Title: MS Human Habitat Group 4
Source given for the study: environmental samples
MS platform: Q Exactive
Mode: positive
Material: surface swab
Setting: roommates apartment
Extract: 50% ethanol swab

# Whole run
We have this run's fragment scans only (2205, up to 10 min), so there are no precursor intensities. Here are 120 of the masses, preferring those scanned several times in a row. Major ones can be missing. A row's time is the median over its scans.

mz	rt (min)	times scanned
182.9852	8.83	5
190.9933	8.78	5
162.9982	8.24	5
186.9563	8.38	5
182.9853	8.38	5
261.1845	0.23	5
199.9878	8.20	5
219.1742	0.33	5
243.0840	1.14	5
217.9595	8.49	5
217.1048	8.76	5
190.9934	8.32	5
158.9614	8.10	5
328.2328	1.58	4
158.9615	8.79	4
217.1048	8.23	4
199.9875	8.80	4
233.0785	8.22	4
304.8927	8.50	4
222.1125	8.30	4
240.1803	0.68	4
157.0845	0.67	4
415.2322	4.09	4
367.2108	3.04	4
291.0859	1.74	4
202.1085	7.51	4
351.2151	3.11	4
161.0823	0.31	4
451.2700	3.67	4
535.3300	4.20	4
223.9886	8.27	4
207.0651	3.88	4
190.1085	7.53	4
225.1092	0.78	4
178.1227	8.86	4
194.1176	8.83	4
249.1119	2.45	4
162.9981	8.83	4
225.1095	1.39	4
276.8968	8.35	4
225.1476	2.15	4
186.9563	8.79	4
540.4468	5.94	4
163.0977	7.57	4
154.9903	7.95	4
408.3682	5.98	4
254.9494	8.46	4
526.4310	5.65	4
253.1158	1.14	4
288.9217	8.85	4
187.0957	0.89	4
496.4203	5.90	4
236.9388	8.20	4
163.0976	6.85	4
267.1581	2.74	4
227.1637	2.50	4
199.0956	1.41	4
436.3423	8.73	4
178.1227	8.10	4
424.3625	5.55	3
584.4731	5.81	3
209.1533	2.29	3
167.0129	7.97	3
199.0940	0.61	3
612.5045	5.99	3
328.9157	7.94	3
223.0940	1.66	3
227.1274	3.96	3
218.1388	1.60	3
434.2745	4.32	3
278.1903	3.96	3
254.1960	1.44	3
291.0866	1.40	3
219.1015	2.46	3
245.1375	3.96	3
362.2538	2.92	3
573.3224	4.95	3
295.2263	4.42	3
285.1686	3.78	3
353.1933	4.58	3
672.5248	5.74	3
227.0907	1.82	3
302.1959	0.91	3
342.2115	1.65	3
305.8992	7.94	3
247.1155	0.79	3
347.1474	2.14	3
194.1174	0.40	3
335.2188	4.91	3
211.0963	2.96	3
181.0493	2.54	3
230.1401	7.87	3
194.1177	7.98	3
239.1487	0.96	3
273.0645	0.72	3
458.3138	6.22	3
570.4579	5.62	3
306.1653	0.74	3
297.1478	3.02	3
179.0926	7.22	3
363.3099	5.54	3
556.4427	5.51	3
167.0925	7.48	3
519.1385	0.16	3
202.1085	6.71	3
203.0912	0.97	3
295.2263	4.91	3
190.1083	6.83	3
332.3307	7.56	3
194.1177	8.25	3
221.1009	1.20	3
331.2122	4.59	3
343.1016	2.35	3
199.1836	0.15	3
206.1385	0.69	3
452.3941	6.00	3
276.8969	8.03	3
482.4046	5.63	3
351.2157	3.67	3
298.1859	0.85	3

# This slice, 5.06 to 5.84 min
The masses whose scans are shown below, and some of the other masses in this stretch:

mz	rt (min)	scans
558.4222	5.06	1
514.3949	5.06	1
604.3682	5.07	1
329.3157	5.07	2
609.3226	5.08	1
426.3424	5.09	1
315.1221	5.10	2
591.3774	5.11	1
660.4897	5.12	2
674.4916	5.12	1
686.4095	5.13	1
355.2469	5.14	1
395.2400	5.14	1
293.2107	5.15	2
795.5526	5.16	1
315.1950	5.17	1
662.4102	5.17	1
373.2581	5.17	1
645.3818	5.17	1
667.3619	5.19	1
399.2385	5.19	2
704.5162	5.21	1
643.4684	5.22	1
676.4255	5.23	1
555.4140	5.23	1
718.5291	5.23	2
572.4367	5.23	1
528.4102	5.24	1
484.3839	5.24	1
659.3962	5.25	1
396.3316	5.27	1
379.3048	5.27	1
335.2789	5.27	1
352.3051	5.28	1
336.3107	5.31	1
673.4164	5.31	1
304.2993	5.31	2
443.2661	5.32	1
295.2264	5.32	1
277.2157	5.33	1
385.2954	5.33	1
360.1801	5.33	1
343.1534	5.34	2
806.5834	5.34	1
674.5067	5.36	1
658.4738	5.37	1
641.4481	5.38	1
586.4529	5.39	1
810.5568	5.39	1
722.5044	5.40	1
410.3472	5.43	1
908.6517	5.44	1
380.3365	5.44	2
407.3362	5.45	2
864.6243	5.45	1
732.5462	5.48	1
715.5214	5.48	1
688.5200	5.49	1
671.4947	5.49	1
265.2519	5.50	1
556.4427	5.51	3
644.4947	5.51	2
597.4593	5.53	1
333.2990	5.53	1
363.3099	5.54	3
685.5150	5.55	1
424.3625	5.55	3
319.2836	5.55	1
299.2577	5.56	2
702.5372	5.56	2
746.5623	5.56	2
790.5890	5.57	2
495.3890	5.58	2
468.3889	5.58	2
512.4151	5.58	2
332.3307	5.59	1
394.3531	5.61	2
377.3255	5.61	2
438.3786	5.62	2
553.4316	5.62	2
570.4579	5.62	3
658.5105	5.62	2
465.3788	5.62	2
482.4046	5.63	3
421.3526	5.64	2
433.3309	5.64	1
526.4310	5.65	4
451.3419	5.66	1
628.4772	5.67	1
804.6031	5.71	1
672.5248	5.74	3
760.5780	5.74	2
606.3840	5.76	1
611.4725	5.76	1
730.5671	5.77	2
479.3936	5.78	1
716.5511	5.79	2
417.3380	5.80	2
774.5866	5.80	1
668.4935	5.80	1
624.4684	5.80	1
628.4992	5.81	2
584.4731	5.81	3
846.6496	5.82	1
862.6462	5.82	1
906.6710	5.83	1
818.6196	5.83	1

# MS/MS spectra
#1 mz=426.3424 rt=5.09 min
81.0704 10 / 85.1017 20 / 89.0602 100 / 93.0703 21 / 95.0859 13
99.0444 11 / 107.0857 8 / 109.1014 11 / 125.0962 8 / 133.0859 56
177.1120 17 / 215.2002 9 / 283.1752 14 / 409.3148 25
Likely formula C21H44O7 ([M+NH4]+, ion C21H48NO7+). Likely class: Organooxygen compounds.
Structure candidates for C21H44O7 [M+NH4]+, most likely first: CCCCCCCCCOCCOCCOCCOCCOCCOCCO: 0.49; not listed: 0.51

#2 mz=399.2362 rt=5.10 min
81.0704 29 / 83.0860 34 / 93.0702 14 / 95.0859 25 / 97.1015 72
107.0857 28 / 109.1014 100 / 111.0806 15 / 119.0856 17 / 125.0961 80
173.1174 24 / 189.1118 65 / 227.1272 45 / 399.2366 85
The ion is C21H35O7+. Possibly formed in the source.

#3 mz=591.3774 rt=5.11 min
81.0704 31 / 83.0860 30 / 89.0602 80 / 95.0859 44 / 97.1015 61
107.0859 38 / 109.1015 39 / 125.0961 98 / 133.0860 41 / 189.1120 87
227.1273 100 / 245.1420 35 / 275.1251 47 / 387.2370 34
Fragments with one fitting formula: 109.1015 C8H13+, 107.0859 C8H11+, 97.1015 C7H13+, 95.0859 C7H11+, 89.0602 C4H9O2+. Commonly read as 89.0602 (polyethylene glycol unit), though other structures fit. Formula: undetermined. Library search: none.

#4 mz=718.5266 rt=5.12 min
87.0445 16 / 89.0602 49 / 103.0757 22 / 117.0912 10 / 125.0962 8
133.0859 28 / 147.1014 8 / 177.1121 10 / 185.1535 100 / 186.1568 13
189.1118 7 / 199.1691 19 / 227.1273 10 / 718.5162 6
Fragments with one fitting formula: 117.0912 C6H13O2+, 103.0757 C5H11O2+, 89.0602 C4H9O2+, 87.0445 C4H7O2+. Commonly read as 89.0602 (polyethylene glycol unit), though other structures fit. Formula: undetermined. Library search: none.

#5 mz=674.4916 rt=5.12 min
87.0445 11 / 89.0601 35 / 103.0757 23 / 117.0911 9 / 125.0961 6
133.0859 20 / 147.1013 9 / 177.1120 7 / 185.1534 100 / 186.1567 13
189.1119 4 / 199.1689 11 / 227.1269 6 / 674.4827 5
Fragments with one fitting formula: 117.0911 C6H13O2+, 103.0757 C5H11O2+, 89.0601 C4H9O2+, 87.0445 C4H7O2+. Commonly read as 89.0601 (polyethylene glycol unit), though other structures fit. Formula: undetermined. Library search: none.

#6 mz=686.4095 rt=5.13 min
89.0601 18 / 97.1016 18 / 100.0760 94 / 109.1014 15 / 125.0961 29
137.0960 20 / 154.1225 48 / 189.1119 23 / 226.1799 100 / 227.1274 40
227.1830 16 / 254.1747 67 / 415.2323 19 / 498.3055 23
The ion is C35H60NO12+. This ion alone may not settle the call.

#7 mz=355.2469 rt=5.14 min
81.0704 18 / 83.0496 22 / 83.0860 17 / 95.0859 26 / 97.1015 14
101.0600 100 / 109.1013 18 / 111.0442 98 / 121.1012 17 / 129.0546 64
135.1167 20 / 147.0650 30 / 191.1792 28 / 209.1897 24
The ion is C20H35O5+.

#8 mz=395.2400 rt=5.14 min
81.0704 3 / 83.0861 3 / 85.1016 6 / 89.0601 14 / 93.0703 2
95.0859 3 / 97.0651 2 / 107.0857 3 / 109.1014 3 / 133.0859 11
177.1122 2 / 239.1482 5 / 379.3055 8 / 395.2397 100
Likely formula C20H36O6 ([M+Na]+, ion C20H36NaO6+). This ion alone may not settle the call.

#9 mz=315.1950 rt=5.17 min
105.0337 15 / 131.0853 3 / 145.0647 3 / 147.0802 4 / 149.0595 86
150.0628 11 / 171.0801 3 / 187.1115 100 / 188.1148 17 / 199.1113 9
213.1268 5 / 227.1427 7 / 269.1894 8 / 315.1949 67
C20H26O3, [M+H]+: 1,4a-dimethyl-9-oxo-7-propan-2-yl-3,4,10,10a-tetrahydro-2H-phenanthrene-1-carboxylic acid or an isomer (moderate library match). CC(C)c1ccc2c(c1)C(=O)CC1C(C)(C(=O)O)CCCC21C. (Prenol lipids)

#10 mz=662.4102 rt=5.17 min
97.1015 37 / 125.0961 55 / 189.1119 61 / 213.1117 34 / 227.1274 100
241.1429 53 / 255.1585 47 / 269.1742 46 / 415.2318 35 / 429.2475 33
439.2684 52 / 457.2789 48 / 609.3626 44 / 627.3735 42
The ion is C33H60NO12+. This ion alone may not settle the call.

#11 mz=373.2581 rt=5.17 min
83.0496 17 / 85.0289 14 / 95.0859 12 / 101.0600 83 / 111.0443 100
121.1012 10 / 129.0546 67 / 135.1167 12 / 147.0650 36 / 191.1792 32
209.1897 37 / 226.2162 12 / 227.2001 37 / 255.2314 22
Appears at about the same time as scan 8, and the two masses fit one molecule, C20H36O6, as [M+Na]+ there and [M+H]+ here. So this ion is probably C20H37O6+.

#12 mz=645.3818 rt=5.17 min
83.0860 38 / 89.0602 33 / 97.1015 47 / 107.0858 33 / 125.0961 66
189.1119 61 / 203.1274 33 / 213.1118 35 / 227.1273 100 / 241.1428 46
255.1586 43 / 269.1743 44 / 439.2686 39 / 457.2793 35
Tentative composition C33H57O12+.

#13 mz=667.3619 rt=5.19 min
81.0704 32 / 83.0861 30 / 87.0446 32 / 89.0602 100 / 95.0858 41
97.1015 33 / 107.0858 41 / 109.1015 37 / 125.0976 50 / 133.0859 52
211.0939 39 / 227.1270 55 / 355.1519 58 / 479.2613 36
Likely formula C33H56O12 ([M+Na]+, ion C33H56NaO12+). This ion alone may not settle the call.

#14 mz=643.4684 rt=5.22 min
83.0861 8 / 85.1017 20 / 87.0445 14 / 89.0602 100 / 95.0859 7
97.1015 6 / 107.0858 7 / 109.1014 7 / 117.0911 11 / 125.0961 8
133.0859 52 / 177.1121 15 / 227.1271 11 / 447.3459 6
Fragments with one fitting formula: 117.0911 C6H13O2+, 89.0602 C4H9O2+, 87.0445 C4H7O2+, 85.1017 C6H13+, 83.0861 C6H11+. Commonly read as 89.0602 (polyethylene glycol unit), though other structures fit. Formula: undetermined. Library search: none.

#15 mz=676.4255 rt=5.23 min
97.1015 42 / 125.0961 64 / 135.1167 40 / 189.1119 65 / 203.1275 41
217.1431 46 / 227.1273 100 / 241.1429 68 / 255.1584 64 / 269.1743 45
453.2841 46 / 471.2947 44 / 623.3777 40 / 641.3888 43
Likely formula C34H58O12 ([M+NH4]+, ion C34H62NO12+). Likely class: Glycerolipids.

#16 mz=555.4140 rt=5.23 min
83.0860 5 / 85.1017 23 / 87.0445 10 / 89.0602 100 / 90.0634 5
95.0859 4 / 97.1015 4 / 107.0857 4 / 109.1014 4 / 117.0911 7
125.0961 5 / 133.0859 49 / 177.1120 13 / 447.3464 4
Tentative composition C29H55N4O6+. This spectrum alone may not be enough to confirm it.

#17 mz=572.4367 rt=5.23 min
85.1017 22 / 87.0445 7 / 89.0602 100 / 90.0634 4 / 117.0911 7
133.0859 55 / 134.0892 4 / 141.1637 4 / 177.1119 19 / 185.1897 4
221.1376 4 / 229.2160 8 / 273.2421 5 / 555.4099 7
Level 3: related to the [M+NH4]+ ion of Polidocanol, CCCCCCCCCCCCOCCOCCOCCOCCOCCOCCOCCOCCOCCO, with -C2H4 (-28.0313 Da). That gives C28H58O10 ([M+NH4]+). Probably C2H4 fewer (chain two carbons shorter); the site is not known. The formula is firmer than the structure.

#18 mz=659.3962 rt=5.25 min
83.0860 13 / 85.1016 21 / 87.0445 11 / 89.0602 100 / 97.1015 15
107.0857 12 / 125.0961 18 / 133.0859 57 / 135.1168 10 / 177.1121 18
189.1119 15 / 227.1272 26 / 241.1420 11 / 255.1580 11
Fragments with one fitting formula: 107.0857 C8H11+, 97.1015 C7H13+, 89.0602 C4H9O2+, 85.1016 C6H13+, 83.0860 C6H11+. Commonly read as 89.0602 (polyethylene glycol unit), though other structures fit. Tentative formulas, best first: C32H60NaO12+, score 0.41. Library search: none.

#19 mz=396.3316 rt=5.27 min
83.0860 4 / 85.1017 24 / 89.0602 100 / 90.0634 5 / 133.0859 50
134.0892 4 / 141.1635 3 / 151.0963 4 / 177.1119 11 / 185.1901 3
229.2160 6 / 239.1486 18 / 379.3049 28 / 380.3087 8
Losses from the precursor: NH3 to 379.3049. [M+NH4]+ of C20H42O6; a weak lead is 2-[2-[2-[2-(2-decoxyethoxy)ethoxy]ethoxy]ethoxy]ethanol, CCCCCCCCCCOCCOCCOCCOCCOCCO or something close to it. Likely class: Organooxygen compounds.

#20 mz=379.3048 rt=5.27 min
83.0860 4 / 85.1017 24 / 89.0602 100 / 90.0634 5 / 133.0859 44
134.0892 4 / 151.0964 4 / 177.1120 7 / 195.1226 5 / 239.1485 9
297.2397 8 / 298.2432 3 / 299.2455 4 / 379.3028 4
Appears at about the same time as scan 19, and together they fit one molecule, C20H42O6, as [M+NH4]+ there and [M+H]+ here. That would make the ion C20H43O6+.

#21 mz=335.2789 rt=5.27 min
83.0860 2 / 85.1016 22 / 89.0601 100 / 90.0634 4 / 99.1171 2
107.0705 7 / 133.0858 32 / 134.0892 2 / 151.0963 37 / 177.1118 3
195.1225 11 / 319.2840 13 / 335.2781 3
Likely formula C18H38O5 ([M+H]+, ion C18H39O5+). Likely class: Organooxygen compounds.
Structure candidates for C18H38O5 [M+H]+, most likely first: 2-[2-[2-(2-decoxyethoxy)ethoxy]ethoxy]ethanol, CCCCCCCCCCOCCOCCOCCOCCO: 0.44; 2-[2-[2-[2-(8-methylnonoxy)ethoxy]ethoxy]ethoxy]ethanol, CC(C)CCCCCCCOCCOCCOCCOCCO: 0.04; 2-[2-[2-[2-(3-methylnonoxy)ethoxy]ethoxy]ethoxy]ethanol, CCCCCCC(C)CCOCCOCCOCCOCCO: 0.03; not listed: 0.49

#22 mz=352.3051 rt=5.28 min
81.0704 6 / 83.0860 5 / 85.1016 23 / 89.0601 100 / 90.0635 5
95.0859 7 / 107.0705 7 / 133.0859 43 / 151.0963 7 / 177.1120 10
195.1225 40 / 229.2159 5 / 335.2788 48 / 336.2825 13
Appears at about the same time as scan 21, and together they fit one molecule, C18H38O5, as [M+H]+ there and [M+NH4]+ here. So this ion is probably C18H42NO5+.
Structure candidates for C18H38O5 [M+NH4]+, most likely first: 2-[2-[2-(2-decoxyethoxy)ethoxy]ethoxy]ethanol, CCCCCCCCCCOCCOCCOCCOCCO: 0.37; 2-[2-[2-[2-(8-methylnonoxy)ethoxy]ethoxy]ethoxy]ethanol, CC(C)CCCCCCCOCCOCCOCCOCCO: 0.05; not listed: 0.58

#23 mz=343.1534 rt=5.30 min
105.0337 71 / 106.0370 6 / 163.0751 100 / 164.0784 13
The ion is C20H23O5+. Likely class: Benzene and substituted derivatives.

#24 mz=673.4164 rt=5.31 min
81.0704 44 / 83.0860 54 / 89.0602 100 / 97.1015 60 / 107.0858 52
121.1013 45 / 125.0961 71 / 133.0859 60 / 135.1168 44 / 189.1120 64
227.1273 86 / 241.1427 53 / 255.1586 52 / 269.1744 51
Fragments with one fitting formula: 121.1013 C9H13+, 107.0858 C8H11+, 97.1015 C7H13+, 89.0602 C4H9O2+, 83.0860 C6H11+. Commonly read as 89.0602 (polyethylene glycol unit), though other structures fit. Tentative formulas, best first: C35H61O12+, score 0.73; C36H57N4O8+, score 0.15. The first would be C35H60O12 as [M+H]+. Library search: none.

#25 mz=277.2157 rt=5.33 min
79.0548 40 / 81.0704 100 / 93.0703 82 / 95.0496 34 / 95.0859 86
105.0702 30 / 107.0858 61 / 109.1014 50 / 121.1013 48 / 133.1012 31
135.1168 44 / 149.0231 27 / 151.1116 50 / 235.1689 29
Tentative: FA 18:4 (C18H28O2, [M+H]+). Double-bond position and branching are not determined. Belongs to fatty acid.

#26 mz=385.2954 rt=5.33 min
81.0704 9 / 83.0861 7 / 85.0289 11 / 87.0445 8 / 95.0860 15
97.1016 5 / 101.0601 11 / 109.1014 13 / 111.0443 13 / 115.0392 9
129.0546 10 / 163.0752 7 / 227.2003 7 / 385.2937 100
Fragments with one fitting formula: 111.0443 C6H7O2+, 109.1014 C8H13+, 101.0601 C5H9O2+, 95.0860 C7H11+, 85.0289 C4H5O2+. Tentative formulas, best first: C22H41O5+, score 0.75. The first would be C22H40O5 as [M+H]+. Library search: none.

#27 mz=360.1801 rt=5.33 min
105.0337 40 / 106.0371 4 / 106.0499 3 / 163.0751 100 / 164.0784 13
Tentatively Di(propylene glycol) dibenzoate, CC(COCC(C)OC(=O)c1ccccc1)OC(=O)c1ccccc1 (C20H22O5, [M+NH4]+). Likely class: Benzene and substituted derivatives.
Structure candidates for C20H22O5 [M+NH4]+, most likely first: Di(propylene glycol) dibenzoate, CC(COCC(C)OC(=O)c1ccccc1)OC(=O)c1ccccc1: 0.63; 2-(2-benzoyloxypropoxy)propyl benzoate, CC(COC(=O)c1ccccc1)OCC(C)OC(=O)c1ccccc1: 0.14; 2-(1-benzoyloxypropan-2-yloxy)propyl benzoate, CC(COC(=O)c1ccccc1)OC(C)COC(=O)c1ccccc1: 0.06; 3-(3-benzoyloxypropoxy)propyl benzoate, O=C(OCCCOCCCOC(=O)c1ccccc1)c1ccccc1: 0.04; not listed: 0.13

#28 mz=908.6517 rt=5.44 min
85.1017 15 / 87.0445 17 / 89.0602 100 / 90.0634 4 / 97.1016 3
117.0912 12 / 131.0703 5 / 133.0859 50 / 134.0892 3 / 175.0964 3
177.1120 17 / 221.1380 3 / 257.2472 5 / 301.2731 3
Likely formula C44H90O17 ([M+NH4]+, ion C44H94NO17+). Likely class: Organooxygen compounds.

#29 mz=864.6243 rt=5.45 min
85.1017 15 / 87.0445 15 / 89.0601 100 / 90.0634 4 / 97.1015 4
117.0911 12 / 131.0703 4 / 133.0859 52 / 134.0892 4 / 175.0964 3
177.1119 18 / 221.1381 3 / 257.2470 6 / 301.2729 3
Likely formula C42H86O16 ([M+NH4]+, ion C42H90NO16+).

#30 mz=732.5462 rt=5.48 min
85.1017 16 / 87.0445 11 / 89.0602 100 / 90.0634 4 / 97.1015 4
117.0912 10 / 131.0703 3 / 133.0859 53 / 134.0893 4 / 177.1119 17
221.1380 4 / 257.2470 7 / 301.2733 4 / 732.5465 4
[M+NH4]+ of C36H74O13; a weak lead is CCCCCCCCCCCCOCCOCCOCCOCCOCCOCCOCCOCCOCCOCCOCCOCCO or something close to it. Likely class: Organooxygen compounds.

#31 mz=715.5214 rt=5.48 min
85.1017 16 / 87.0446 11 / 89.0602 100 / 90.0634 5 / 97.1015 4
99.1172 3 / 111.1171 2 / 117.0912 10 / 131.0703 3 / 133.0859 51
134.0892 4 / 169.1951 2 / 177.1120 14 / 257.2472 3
Appears at about the same time as scan 30, and together they fit one molecule, C36H74O13, as [M+NH4]+ there and [M+H]+ here. The ion is then C36H75O13+.

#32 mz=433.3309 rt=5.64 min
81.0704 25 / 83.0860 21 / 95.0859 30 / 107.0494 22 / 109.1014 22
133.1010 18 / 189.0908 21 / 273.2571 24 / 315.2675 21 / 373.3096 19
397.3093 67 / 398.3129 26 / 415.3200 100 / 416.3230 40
The ion is C27H45O4+.

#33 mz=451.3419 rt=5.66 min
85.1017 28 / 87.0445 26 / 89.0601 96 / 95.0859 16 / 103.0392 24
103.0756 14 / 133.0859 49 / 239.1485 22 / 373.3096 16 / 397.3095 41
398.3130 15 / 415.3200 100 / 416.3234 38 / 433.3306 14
The ion is C27H47O5+.

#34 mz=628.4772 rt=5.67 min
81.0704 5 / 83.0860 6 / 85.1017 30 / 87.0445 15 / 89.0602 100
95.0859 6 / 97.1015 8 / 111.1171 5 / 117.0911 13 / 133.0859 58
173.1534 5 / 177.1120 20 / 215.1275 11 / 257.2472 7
Fragments with one fitting formula: 117.0911 C6H13O2+, 97.1015 C7H13+, 89.0602 C4H9O2+, 87.0445 C4H7O2+, 85.1017 C6H13+. Commonly read as 89.0602 (polyethylene glycol unit), though other structures fit. Tentative formulas, best first: C35H66NO8+, score 0.82. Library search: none.

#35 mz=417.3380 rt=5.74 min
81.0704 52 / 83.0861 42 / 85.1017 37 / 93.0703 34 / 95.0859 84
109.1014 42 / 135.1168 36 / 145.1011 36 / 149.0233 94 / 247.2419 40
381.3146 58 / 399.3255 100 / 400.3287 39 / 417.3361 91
The ion is C27H45O3+.

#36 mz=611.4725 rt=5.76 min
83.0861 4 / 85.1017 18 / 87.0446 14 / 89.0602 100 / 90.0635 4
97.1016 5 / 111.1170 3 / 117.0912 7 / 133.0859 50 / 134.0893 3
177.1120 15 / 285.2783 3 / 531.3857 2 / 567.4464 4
The ion is C32H67O10+. This ion alone may not settle the call.

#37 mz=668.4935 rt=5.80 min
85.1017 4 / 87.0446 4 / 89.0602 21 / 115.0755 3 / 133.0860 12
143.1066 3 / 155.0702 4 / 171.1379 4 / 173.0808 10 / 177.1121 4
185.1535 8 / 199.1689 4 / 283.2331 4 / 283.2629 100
Tentative composition C34H70NO11+. This ion alone may not settle the call.

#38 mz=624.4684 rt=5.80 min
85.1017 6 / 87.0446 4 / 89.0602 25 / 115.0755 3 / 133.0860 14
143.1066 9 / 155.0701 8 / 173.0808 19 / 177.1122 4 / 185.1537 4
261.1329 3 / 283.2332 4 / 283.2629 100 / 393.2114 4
Likely formula C32H62O10 ([M+NH4]+, ion C32H66NO10+).
Structure candidates for C32H62O10 [M+NH4]+, most likely first: CCCCCCCCCCCCCCCC(=O)OCCOCCOCCOCCOCCOCCOCCC(=O)OC: 0.07; CCCCCCCCCCCCCCCC(=O)OCCOCCOCCOCCOCCOCCOCCOC(C)=O: 0.05; not listed: 0.88

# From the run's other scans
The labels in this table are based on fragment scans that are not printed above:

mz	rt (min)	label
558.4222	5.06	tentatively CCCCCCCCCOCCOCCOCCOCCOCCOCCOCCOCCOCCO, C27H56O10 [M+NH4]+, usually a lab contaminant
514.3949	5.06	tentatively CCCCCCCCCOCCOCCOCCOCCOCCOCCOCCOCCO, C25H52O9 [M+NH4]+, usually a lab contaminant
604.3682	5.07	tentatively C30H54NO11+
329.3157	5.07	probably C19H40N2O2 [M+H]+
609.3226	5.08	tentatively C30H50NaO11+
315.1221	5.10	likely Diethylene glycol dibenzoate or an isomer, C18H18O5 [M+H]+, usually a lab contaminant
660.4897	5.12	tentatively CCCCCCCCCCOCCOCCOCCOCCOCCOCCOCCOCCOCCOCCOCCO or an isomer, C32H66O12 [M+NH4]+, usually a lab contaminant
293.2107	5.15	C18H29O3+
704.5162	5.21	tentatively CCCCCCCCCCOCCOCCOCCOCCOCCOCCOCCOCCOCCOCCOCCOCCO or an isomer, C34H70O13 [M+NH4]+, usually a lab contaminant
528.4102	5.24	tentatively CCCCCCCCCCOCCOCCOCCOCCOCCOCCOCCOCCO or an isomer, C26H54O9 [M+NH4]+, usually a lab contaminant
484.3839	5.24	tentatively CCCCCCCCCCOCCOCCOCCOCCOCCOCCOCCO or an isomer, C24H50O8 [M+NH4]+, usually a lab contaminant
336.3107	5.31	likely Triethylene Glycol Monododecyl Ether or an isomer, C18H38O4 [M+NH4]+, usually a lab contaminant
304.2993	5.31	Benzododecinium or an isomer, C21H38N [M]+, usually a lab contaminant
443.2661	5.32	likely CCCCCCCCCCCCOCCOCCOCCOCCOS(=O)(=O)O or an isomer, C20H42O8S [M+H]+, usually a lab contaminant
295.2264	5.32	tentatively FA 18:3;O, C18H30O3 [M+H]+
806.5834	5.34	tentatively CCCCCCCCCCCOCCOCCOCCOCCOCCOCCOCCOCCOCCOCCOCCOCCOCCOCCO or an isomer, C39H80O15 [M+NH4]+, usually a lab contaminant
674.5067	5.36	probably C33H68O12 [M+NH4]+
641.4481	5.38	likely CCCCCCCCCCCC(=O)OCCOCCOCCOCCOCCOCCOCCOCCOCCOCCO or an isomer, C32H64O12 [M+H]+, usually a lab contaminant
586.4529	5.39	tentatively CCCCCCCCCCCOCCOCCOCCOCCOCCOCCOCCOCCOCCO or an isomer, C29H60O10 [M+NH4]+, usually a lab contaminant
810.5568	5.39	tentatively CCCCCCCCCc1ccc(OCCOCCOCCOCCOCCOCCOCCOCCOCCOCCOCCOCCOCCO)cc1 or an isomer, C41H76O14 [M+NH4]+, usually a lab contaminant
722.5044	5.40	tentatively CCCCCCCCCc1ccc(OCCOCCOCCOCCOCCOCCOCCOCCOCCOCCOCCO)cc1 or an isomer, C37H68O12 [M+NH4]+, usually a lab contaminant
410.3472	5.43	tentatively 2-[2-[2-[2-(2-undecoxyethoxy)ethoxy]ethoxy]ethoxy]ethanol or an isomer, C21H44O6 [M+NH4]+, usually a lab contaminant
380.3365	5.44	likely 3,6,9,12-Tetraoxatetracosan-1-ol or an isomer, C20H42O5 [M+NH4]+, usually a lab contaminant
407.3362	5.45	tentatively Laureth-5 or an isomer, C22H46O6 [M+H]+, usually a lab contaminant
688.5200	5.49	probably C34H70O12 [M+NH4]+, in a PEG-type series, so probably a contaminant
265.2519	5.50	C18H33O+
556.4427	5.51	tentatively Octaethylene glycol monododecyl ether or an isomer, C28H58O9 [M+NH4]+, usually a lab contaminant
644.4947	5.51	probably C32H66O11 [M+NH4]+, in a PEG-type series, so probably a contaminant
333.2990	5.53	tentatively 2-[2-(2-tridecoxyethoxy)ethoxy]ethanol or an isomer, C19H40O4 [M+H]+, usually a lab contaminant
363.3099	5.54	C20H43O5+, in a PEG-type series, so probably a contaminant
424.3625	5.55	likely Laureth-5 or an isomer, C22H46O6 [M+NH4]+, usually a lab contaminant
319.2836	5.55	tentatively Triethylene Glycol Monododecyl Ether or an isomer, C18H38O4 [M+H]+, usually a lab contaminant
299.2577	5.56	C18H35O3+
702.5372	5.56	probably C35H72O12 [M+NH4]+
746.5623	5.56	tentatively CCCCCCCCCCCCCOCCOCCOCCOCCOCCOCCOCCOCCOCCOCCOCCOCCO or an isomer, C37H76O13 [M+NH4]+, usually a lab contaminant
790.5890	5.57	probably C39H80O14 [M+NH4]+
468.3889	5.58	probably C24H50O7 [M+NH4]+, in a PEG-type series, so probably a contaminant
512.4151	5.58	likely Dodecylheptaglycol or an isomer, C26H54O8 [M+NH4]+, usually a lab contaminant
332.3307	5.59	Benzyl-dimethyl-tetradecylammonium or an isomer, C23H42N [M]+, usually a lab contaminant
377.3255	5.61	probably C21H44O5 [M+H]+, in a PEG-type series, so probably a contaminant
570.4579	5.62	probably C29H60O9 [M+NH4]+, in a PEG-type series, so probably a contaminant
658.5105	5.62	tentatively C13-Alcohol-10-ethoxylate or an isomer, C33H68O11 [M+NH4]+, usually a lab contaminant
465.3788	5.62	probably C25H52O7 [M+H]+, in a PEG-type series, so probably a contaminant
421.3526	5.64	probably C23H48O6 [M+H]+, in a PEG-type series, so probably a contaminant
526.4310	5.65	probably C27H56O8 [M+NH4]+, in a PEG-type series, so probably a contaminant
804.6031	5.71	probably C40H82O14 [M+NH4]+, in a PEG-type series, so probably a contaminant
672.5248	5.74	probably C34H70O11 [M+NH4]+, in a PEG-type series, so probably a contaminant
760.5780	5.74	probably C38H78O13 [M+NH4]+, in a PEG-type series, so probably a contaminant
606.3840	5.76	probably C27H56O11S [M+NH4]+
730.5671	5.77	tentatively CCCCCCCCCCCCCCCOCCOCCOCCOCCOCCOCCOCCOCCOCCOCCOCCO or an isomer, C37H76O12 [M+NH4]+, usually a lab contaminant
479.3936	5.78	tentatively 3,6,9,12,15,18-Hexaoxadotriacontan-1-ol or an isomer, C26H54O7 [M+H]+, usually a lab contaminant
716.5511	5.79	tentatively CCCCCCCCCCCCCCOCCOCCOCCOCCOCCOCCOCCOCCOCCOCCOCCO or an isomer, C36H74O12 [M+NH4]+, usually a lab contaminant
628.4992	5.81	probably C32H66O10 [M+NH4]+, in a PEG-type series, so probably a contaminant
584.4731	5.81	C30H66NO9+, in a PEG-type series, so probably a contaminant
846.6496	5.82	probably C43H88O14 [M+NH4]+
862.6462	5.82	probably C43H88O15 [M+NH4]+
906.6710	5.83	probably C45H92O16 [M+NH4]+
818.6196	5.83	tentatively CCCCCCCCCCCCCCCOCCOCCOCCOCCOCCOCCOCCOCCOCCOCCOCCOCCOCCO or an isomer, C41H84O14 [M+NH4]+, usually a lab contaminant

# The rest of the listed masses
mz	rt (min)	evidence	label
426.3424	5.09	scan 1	probably C21H44O7 [M+NH4]+
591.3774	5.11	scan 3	not assigned
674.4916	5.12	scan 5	not assigned
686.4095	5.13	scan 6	probably C35H60NO12+
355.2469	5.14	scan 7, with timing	probably [M+H-H2O]+ of the molecule that gives 373.2581 (C20H36O6)
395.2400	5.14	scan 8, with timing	probably [M+Na]+ of the molecule that gives 373.2581 (C20H36O6)
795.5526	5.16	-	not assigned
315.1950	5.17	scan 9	tentatively 1,4a-dimethyl-9-oxo-7-propan-2-yl-3,4,10,10a-tetrahydro-2H-phenanthrene-1-carboxylic acid or an isomer, C20H26O3 [M+H]+
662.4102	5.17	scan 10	probably C33H60NO12+
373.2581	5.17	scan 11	probably C20H36O6 [M+H]+
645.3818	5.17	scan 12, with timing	probably [M+H]+ of the molecule that gives 667.3619 (C33H56O12)
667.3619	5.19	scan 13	probably C33H56O12 [M+Na]+
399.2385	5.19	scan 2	C21H35O7+
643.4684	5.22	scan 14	not assigned
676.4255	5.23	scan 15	probably C34H58O12 [M+NH4]+
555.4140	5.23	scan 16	tentatively C29H55N4O6+
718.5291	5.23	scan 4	not assigned
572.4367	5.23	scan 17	probably C28H58O10 [M+NH4]+, in a PEG-type series, so probably a contaminant
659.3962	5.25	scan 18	not assigned
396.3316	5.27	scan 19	tentatively 2-[2-[2-[2-(2-decoxyethoxy)ethoxy]ethoxy]ethoxy]ethanol or an isomer, C20H42O6 [M+NH4]+, usually a lab contaminant
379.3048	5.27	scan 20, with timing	probably [M+H]+ of the molecule that gives 396.3316 (C20H42O6), usually a lab contaminant
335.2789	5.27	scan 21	probably C18H38O5 [M+H]+
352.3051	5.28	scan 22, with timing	probably [M+NH4]+ of the molecule that gives 335.2789 (C18H38O5)
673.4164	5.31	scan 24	not assigned
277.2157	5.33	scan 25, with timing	tentatively FA 18:4 or an isomer, C18H28O2 [M+H]+, though it may just be [M+H-H2O]+ of the molecule that gives 295.2264 (tentatively FA 18:3;O)
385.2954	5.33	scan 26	not assigned
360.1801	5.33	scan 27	tentatively Di(propylene glycol) dibenzoate, C20H22O5 [M+NH4]+, usually a lab contaminant
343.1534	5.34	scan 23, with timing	probably [M+H]+ of the molecule that gives 360.1801 (tentatively Di(propylene glycol) dibenzoate), usually a lab contaminant
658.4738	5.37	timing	probably [M+NH4]+ of the molecule that gives 641.4481 (C32H64O12), usually a lab contaminant
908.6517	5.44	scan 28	probably C44H90O17 [M+NH4]+, in a PEG-type series, so probably a contaminant
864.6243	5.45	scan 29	probably C42H86O16 [M+NH4]+, in a PEG-type series, so probably a contaminant
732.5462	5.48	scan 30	tentatively CCCCCCCCCCCCOCCOCCOCCOCCOCCOCCOCCOCCOCCOCCOCCOCCO or an isomer, C36H74O13 [M+NH4]+, usually a lab contaminant
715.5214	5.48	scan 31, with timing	probably [M+H]+ of the molecule that gives 732.5462 (C36H74O13), usually a lab contaminant
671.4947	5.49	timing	probably [M+H]+ of the molecule that gives 688.5200 (C34H70O12), in a PEG-type series, so probably a contaminant
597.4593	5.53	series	probably an ethoxylated polymer, one of a series 44.026 Da apart in neutral mass
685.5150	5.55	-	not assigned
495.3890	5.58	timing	probably [M+H]+ of the molecule that gives 512.4151 (likely Dodecylheptaglycol or an isomer), usually a lab contaminant
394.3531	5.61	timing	probably [M+NH4]+ of the molecule that gives 377.3255 (C21H44O5), in a PEG-type series, so probably a contaminant
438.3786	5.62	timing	probably [M+NH4]+ of the molecule that gives 421.3526 (C23H48O6), in a PEG-type series, so probably a contaminant
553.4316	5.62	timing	probably [M+H]+ of the molecule that gives 570.4579 (C29H60O9), in a PEG-type series, so probably a contaminant
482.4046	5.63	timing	probably [M+NH4]+ of the molecule that gives 465.3788 (C25H52O7), in a PEG-type series, so probably a contaminant
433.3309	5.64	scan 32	C27H45O4+
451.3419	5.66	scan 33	C27H47O5+
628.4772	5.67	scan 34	not assigned
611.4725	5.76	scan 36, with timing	probably [M+H]+ of the molecule that gives 628.4992 (C32H66O10), in a PEG-type series, so probably a contaminant
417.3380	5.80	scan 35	C27H45O3+
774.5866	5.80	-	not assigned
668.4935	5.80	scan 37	tentatively C34H70NO11+
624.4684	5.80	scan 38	probably C32H62O10 [M+NH4]+

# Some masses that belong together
- At 5.17 min, 3 masses probably come from one molecule, C20H36O6: 373.2581 [M+H]+, 395.2400 [M+Na]+ and 355.2469 [M+H-H2O]+.
- At 5.19 min, 2 masses probably come from one molecule, C33H56O12: 667.3619 [M+Na]+ and 645.3818 [M+H]+.
- At 5.27 min, 2 masses probably come from one molecule, tentatively 2-[2-[2-[2-(2-decoxyethoxy)ethoxy]ethoxy]ethoxy]ethanol or an isomer (C20H42O6), usually a lab contaminant: 396.3316 [M+NH4]+ and 379.3048 [M+H]+.
- At 5.27 min, 2 masses probably come from one molecule, C18H38O5: 335.2789 [M+H]+ and 352.3051 [M+NH4]+.
- At 5.33 min, 2 masses probably come from one molecule, tentatively Di(propylene glycol) dibenzoate (C20H22O5), usually a lab contaminant: 360.1801 [M+NH4]+ and 343.1534 [M+H]+.
- At 5.38 min, 2 masses probably come from one molecule, likely CCCCCCCCCCCC(=O)OCCOCCOCCOCCOCCOCCOCCOCCOCCOCCO or an isomer (C32H64O12), usually a lab contaminant: 641.4481 [M+H]+ and 658.4738 [M+NH4]+.
- At 5.48 min, 2 masses probably come from one molecule, tentatively CCCCCCCCCCCCOCCOCCOCCOCCOCCOCCOCCOCCOCCOCCOCCOCCO or an isomer (C36H74O13), usually a lab contaminant: 732.5462 [M+NH4]+ and 715.5214 [M+H]+.
- At 5.49 min, 2 masses probably come from one molecule, C34H70O12, in a PEG-type series, so probably a contaminant: 688.5200 [M+NH4]+ and 671.4947 [M+H]+.
- At 5.58 min, 2 masses probably come from one molecule, likely Dodecylheptaglycol or an isomer (C26H54O8), usually a lab contaminant: 512.4151 [M+NH4]+ and 495.3890 [M+H]+.
- At 5.61 min, 2 masses probably come from one molecule, C21H44O5, in a PEG-type series, so probably a contaminant: 377.3255 [M+H]+ and 394.3531 [M+NH4]+.
- At 5.62 min, 2 masses probably come from one molecule, C29H60O9, in a PEG-type series, so probably a contaminant: 570.4579 [M+NH4]+ and 553.4316 [M+H]+.
- At 5.62 min, 2 masses probably come from one molecule, C25H52O7, in a PEG-type series, so probably a contaminant: 465.3788 [M+H]+ and 482.4046 [M+NH4]+.
- At 5.64 min, 2 masses probably come from one molecule, C23H48O6, in a PEG-type series, so probably a contaminant: 421.3526 [M+H]+ and 438.3786 [M+NH4]+.
- At 5.81 min, 2 masses probably come from one molecule, C32H66O10, in a PEG-type series, so probably a contaminant: 628.4992 [M+NH4]+ and 611.4725 [M+H]+.